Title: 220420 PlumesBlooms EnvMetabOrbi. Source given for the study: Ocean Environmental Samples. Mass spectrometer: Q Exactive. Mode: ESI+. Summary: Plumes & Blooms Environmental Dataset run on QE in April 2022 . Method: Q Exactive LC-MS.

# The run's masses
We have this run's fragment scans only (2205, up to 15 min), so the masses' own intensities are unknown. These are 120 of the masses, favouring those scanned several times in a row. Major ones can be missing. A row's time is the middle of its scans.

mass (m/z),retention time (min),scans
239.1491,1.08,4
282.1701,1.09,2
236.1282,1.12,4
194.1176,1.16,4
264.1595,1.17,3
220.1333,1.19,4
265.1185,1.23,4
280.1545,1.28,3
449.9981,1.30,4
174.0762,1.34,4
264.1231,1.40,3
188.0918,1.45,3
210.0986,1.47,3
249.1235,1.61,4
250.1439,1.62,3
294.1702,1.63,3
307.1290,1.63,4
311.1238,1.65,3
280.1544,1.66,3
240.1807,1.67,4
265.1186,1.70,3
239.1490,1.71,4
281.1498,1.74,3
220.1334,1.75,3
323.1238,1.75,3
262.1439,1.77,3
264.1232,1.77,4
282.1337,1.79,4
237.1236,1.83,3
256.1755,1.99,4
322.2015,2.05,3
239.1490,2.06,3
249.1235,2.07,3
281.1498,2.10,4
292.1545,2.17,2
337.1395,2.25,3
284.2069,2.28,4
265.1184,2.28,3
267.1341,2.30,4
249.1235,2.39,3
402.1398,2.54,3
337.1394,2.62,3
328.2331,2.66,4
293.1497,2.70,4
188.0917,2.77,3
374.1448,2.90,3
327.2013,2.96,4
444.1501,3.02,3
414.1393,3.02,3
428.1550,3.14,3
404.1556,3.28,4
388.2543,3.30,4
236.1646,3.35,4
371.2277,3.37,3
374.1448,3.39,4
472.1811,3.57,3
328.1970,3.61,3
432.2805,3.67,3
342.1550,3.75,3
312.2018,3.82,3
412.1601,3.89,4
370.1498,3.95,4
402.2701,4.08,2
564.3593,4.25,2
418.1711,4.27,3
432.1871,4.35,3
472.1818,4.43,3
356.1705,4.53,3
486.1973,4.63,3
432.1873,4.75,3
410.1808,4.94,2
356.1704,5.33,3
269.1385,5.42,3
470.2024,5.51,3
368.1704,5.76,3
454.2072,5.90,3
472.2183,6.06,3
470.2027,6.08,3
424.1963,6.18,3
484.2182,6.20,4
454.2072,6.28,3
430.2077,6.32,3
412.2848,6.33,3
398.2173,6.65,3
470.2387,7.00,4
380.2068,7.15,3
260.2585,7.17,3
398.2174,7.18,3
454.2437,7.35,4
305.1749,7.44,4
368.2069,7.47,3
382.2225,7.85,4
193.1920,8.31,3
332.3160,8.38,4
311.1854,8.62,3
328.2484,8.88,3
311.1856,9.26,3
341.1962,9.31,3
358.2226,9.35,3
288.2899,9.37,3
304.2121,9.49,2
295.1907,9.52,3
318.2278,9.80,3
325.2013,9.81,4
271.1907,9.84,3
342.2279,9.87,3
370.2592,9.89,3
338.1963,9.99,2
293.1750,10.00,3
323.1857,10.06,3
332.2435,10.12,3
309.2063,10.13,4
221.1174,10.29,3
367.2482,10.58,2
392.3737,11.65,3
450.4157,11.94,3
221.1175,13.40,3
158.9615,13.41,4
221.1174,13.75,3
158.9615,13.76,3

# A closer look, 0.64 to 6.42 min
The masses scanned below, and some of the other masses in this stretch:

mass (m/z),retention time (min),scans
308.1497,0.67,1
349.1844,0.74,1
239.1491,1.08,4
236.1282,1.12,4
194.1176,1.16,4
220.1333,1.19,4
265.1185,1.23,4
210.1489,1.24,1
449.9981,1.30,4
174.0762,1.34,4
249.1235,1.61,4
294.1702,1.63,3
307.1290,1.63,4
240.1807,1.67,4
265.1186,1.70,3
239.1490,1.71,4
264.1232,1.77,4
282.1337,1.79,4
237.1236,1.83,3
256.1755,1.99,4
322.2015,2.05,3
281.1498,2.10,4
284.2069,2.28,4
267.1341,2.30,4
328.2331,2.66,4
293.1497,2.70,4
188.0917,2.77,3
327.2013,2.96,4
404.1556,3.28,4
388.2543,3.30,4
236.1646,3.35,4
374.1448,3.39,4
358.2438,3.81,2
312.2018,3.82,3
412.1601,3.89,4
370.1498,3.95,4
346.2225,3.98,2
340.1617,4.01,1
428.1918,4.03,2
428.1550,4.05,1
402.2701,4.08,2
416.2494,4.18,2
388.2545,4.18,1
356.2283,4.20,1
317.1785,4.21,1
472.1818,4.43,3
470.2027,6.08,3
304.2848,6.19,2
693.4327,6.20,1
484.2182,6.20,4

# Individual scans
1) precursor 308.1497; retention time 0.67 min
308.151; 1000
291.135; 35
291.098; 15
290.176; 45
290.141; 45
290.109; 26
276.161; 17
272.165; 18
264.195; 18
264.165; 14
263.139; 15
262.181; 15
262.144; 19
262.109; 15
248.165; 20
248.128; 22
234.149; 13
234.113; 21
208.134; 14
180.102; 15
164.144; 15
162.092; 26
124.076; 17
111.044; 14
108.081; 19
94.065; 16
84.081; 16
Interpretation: Ion formula probably C16H22NO5+. The call may need more than this one scan.

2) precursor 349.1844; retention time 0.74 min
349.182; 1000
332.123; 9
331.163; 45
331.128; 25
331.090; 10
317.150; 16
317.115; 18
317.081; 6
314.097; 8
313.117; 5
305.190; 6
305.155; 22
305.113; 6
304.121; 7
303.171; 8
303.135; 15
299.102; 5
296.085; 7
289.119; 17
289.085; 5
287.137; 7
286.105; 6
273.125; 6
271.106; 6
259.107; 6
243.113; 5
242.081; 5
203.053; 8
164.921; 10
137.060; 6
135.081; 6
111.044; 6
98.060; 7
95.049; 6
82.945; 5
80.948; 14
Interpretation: By mass alone: 111.044 C6H7O2+, 98.060 C5H8NO+, 95.049 C6H7O+.

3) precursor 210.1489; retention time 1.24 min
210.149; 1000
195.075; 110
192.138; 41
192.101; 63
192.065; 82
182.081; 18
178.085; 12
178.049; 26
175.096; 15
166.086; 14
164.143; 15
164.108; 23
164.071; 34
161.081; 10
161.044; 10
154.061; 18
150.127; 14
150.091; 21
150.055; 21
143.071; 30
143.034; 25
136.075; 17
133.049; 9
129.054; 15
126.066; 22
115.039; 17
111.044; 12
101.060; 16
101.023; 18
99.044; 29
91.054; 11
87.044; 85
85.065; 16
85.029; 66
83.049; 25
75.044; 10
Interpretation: Ion formula probably C12H20NO2+. This ion alone may not settle the call.

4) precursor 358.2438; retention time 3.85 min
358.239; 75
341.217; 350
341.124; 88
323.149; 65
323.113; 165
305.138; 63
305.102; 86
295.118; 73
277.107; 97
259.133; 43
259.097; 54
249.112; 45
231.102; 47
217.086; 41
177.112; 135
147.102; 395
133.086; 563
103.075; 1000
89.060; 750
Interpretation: [M+NH4]+ of C15H32O8; a weak lead is COCCOCCOCCOCCOCCOCCOCCO or something close to it.
Fragment ions: 341.217 C15H33O8+; 177.112 C8H17O4+; 147.102 C7H15O3+; 133.086 C6H13O3+; 103.075 C5H11O2+; 89.060 C4H9O2+
Possible structures for C15H32O8 [M+NH4]+ (probability): COCCOCCOCCOCCOCCOCCOCCO (0.40); none of these (0.60)

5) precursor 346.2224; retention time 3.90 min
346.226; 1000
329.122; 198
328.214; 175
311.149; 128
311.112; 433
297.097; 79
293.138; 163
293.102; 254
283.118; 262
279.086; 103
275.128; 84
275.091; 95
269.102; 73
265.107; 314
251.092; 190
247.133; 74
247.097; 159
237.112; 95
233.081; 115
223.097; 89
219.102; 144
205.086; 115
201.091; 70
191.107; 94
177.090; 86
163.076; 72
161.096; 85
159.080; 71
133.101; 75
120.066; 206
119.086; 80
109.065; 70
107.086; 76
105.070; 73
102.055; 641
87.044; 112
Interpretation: By mass alone: 133.101 C10H13+, 120.066 C4H10NO3+, 119.086 C9H11+, 109.065 C7H9O+, 107.086 C8H11+, 105.070 C8H9+, 102.055 C4H8NO2+, 87.044 C4H7O2+.

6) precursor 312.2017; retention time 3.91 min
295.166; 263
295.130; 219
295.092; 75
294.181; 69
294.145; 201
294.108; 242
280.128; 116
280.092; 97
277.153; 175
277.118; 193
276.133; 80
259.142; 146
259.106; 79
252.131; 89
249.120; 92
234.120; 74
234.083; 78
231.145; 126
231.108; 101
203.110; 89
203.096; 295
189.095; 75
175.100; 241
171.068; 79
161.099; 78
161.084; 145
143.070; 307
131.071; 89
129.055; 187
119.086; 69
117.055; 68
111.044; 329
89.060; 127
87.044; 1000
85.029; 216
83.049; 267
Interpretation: Likely formula C13H26O7 ([M+NH4]+, ion C13H30NO7+). A better scan would help confirm this.
Fragment ions: 161.084 C10H11NO+•; 143.070 C7H11O3+; 131.071 C6H11O3+; 129.055 C6H9O3+; 119.086 C9H11+; 117.055 C5H9O3+; 111.044 C6H7O2+; 89.060 C4H9O2+; 87.044 C4H7O2+; 85.029 C4H5O2+; 83.049 C5H7O+

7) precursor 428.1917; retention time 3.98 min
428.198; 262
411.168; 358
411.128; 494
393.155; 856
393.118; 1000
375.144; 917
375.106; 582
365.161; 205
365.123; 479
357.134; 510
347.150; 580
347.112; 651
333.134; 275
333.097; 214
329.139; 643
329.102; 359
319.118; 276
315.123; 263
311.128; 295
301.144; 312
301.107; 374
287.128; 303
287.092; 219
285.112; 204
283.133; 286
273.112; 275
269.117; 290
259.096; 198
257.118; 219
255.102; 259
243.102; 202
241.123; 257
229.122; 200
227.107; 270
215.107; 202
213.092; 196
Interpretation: Likely formula C20H26O9 ([M+NH4]+, ion C20H30NO9+).
Fragment ions: 393.155 C20H25O8+; 375.144 C20H23O7+; 365.123 C18H21O8+; 357.134 C20H21O6+; 347.150 C19H23O6+; 347.112 C18H19O7+; 333.134 C18H21O6+; 333.097 C17H17O7+; 329.139 C19H21O5+; 329.102 C18H17O6+; 319.118 C17H19O6+; 315.123 C18H19O5+; 311.128 C19H19O4+; 301.144 C18H21O4+; 301.107 C17H17O5+; 287.128 C17H19O4+; 285.112 C17H17O4+; 283.133 C18H19O3+; 269.117 C17H17O3+; 229.122 C15H17O2+; 227.107 C15H15O2+; 215.107 C14H15O2+; 213.092 C14H13O2+

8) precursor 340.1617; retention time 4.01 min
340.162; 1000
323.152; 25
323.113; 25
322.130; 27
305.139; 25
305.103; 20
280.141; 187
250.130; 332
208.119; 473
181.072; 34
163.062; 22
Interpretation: Precursor loses C2H4O2 to 280.141, C5H8O4 to 208.119.

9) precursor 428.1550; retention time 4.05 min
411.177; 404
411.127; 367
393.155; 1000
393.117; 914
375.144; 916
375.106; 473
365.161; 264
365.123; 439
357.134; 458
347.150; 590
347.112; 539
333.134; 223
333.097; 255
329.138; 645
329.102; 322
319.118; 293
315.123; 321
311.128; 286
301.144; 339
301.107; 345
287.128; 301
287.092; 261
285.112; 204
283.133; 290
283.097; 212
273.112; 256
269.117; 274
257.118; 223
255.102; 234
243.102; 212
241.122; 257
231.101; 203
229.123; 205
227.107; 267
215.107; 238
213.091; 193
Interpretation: Likely formula C19H22O10 ([M+NH4]+, ion C19H26NO10+).
Fragment ions: 365.123 C18H21O8+; 347.112 C18H19O7+; 333.134 C18H21O6+; 333.097 C17H17O7+; 329.102 C18H17O6+; 319.118 C17H19O6+; 315.123 C18H19O5+; 301.144 C18H21O4+; 301.107 C17H17O5+; 287.128 C17H19O4+; 287.092 C16H15O5+; 285.112 C17H17O4+; 283.133 C18H19O3+; 283.097 C17H15O4+; 273.112 C16H17O4+; 269.117 C17H17O3+; 257.118 C16H17O3+; 255.102 C16H15O3+; 243.102 C15H15O3+; 241.122 C16H17O2+; 231.101 C14H15O3+; 229.123 C15H17O2+; 227.107 C15H15O2+; 215.107 C14H15O2+; 213.091 C14H13O2+

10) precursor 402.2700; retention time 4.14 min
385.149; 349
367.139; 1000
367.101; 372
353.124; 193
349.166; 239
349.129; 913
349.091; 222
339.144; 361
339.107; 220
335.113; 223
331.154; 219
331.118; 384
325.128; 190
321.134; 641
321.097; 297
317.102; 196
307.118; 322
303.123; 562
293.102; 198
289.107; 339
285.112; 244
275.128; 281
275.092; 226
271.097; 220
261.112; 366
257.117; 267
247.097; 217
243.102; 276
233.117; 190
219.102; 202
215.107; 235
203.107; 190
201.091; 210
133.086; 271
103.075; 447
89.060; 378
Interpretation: Likely formula C17H36O9 ([M+NH4]+, ion C17H40NO9+). Some main peaks are unassigned, so the spectrum may be mixed.

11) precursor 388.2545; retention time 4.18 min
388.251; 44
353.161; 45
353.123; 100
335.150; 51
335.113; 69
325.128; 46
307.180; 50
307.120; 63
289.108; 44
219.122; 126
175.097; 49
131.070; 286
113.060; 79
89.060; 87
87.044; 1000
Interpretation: [M+NH4]+ of C16H34O9; best candidate, uncertain: Octaethylene glycol, OCCOCCOCCOCCOCCOCCOCCOCCO.
Fragment ions: 388.251 C16H38NO9+ (precursor); 175.097 C8H15O4+; 131.070 C6H11O3+; 113.060 C6H9O2+; 89.060 C4H9O2+; 87.044 C4H7O2+
Possible structures for C16H34O9 [M+NH4]+ (probability): Octaethylene glycol, OCCOCCOCCOCCOCCOCCOCCOCCO (0.56); none of these (0.44)

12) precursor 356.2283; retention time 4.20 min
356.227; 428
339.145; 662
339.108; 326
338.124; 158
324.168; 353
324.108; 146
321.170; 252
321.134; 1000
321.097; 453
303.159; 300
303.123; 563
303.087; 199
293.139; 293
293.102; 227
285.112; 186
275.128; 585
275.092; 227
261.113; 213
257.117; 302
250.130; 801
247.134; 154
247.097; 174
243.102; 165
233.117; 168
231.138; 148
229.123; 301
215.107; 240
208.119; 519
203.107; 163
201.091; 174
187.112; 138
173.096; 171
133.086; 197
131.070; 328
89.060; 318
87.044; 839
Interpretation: Ion formula C15H34NO8+; adduct and structure open. A better scan would help confirm this. Some main peaks are unassigned, so the spectrum may be mixed.

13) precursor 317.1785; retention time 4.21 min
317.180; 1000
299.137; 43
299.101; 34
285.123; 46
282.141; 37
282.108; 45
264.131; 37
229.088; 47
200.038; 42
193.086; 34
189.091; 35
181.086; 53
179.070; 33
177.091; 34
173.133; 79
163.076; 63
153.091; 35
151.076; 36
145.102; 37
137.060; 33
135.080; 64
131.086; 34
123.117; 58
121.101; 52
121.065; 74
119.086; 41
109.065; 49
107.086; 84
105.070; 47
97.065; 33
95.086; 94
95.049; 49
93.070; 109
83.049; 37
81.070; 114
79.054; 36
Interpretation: Ion formula probably C16H29O4S+. This ion alone may not settle the call.
Fragment ions: 317.180 C16H29O4S+ (precursor); 181.086 C10H13O3+; 173.133 C13H17+; 163.076 C10H11O2+; 153.091 C9H13O2+; 151.076 C9H11O2+; 145.102 C11H13+; 137.060 C8H9O2+; 135.080 C9H11O+; 131.086 C10H11+; 123.117 C9H15+; 121.101 C9H13+; 121.065 C8H9O+; 119.086 C9H11+; 109.065 C7H9O+; 107.086 C8H11+; 105.070 C8H9+; 97.065 C6H9O+; 95.086 C7H11+; 95.049 C6H7O+; 93.070 C7H9+; 83.049 C5H7O+; 81.070 C6H9+; 79.054 C6H7+

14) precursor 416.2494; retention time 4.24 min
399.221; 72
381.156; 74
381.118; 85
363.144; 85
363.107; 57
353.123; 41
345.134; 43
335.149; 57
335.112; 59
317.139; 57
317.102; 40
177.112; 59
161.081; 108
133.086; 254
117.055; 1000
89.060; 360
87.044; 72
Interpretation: [M+NH4]+ of C17H34O10; a weak lead is COC(=O)COCCOCCOCCOCCOCCOCCOCCO or something close to it. Class: Carboxylic acids and derivatives.
Fragment ions: 177.112 C8H17O4+; 161.081 C7H13O4+; 133.086 C6H13O3+; 117.055 C5H9O3+; 89.060 C4H9O2+; 87.044 C4H7O2+
Possible structures for C17H34O10 [M+NH4]+ (probability): COC(=O)COCCOCCOCCOCCOCCOCCOCCO (0.38); none of these (0.62)

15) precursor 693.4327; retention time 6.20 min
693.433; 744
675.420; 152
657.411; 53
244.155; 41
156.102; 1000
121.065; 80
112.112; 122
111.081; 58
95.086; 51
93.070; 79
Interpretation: By mass alone: 156.102 C8H14NO2+, 121.065 C8H9O+, 112.112 C7H14N+, 111.081 C7H11O+, 95.086 C7H11+, 93.070 C7H9+.

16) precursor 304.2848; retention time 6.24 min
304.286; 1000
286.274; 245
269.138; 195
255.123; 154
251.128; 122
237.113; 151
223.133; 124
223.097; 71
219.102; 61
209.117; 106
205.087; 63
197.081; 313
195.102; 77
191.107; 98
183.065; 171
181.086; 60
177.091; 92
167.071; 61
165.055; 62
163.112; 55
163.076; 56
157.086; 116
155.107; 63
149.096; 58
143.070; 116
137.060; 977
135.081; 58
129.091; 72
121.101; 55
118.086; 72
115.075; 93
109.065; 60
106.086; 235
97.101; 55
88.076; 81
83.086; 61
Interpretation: Ion formula probably C17H38NO3+.

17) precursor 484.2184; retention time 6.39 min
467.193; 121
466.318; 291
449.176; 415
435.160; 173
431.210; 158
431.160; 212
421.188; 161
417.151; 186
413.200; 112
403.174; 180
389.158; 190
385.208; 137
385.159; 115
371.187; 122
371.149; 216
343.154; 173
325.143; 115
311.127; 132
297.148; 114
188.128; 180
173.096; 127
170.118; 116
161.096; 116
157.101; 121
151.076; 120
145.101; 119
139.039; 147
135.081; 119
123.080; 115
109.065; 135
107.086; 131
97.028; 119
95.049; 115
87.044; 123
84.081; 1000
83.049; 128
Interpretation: Ion formula probably C23H34NO10+.
Fragment ions: 371.187 C22H27O5+; 371.149 C21H23O6+; 343.154 C20H23O5+; 325.143 C20H21O4+; 188.128 C9H18NO3+; 173.096 C12H13O+; 170.118 C9H16NO2+; 161.096 C11H13O+; 157.101 C12H13+; 151.076 C9H11O2+; 145.101 C11H13+; 139.039 C7H7O3+; 135.081 C9H11O+; 123.080 C8H11O+; 109.065 C7H9O+; 107.086 C8H11+; 97.028 C5H5O2+; 95.049 C6H7O+; 87.044 C4H7O2+; 83.049 C5H7O+

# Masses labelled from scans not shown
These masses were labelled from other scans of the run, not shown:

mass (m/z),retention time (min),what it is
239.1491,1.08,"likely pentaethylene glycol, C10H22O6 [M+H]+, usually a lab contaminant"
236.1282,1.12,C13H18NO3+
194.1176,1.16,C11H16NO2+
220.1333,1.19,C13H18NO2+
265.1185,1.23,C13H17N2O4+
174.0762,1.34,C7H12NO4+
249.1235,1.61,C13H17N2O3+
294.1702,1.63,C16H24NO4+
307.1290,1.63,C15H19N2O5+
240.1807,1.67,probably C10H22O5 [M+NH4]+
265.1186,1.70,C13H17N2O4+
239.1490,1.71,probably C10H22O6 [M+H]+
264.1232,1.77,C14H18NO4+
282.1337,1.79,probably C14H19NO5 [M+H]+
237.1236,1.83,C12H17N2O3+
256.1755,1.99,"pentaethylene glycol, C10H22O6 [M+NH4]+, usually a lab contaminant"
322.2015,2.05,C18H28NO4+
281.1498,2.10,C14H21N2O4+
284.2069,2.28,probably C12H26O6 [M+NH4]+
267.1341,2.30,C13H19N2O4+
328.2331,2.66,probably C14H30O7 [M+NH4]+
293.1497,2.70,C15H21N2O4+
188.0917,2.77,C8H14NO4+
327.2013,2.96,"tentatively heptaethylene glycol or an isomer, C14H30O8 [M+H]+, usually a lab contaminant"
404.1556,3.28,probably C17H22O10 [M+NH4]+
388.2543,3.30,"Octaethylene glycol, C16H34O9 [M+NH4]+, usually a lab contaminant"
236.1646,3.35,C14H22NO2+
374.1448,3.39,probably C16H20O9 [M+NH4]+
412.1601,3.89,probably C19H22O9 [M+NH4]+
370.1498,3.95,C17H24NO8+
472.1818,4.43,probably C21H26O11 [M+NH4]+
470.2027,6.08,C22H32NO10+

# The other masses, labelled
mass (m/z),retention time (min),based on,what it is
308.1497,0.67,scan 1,tentatively C16H22NO5+
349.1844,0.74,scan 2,unlabelled
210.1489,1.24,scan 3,tentatively C12H20NO2+
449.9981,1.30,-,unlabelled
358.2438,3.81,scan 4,"tentatively COCCOCCOCCOCCOCCOCCOCCO or an isomer, C15H32O8 [M+NH4]+, usually a lab contaminant"
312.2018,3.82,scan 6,probably C13H26O7 [M+NH4]+
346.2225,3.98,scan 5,unlabelled
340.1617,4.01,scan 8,unlabelled
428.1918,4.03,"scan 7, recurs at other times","probably C20H26O9 [M+NH4]+ (perhaps background, or a peak's tail)"
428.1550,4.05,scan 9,probably C19H22O10 [M+NH4]+
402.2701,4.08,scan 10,probably C17H36O9 [M+NH4]+ (the spectrum may be mixed)
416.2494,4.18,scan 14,"tentatively COC(=O)COCCOCCOCCOCCOCCOCCOCCO or an isomer, C17H34O10 [M+NH4]+, usually a lab contaminant"
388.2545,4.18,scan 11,"tentatively Octaethylene glycol, C16H34O9 [M+NH4]+, usually a lab contaminant"
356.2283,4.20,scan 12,probably C15H34NO8+ (the spectrum may be mixed)
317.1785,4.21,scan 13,tentatively C16H29O4S+
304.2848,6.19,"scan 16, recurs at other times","tentatively C17H38NO3+ (perhaps background, or a peak's tail)"
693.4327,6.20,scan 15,unlabelled
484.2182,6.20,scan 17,tentatively C23H34NO10+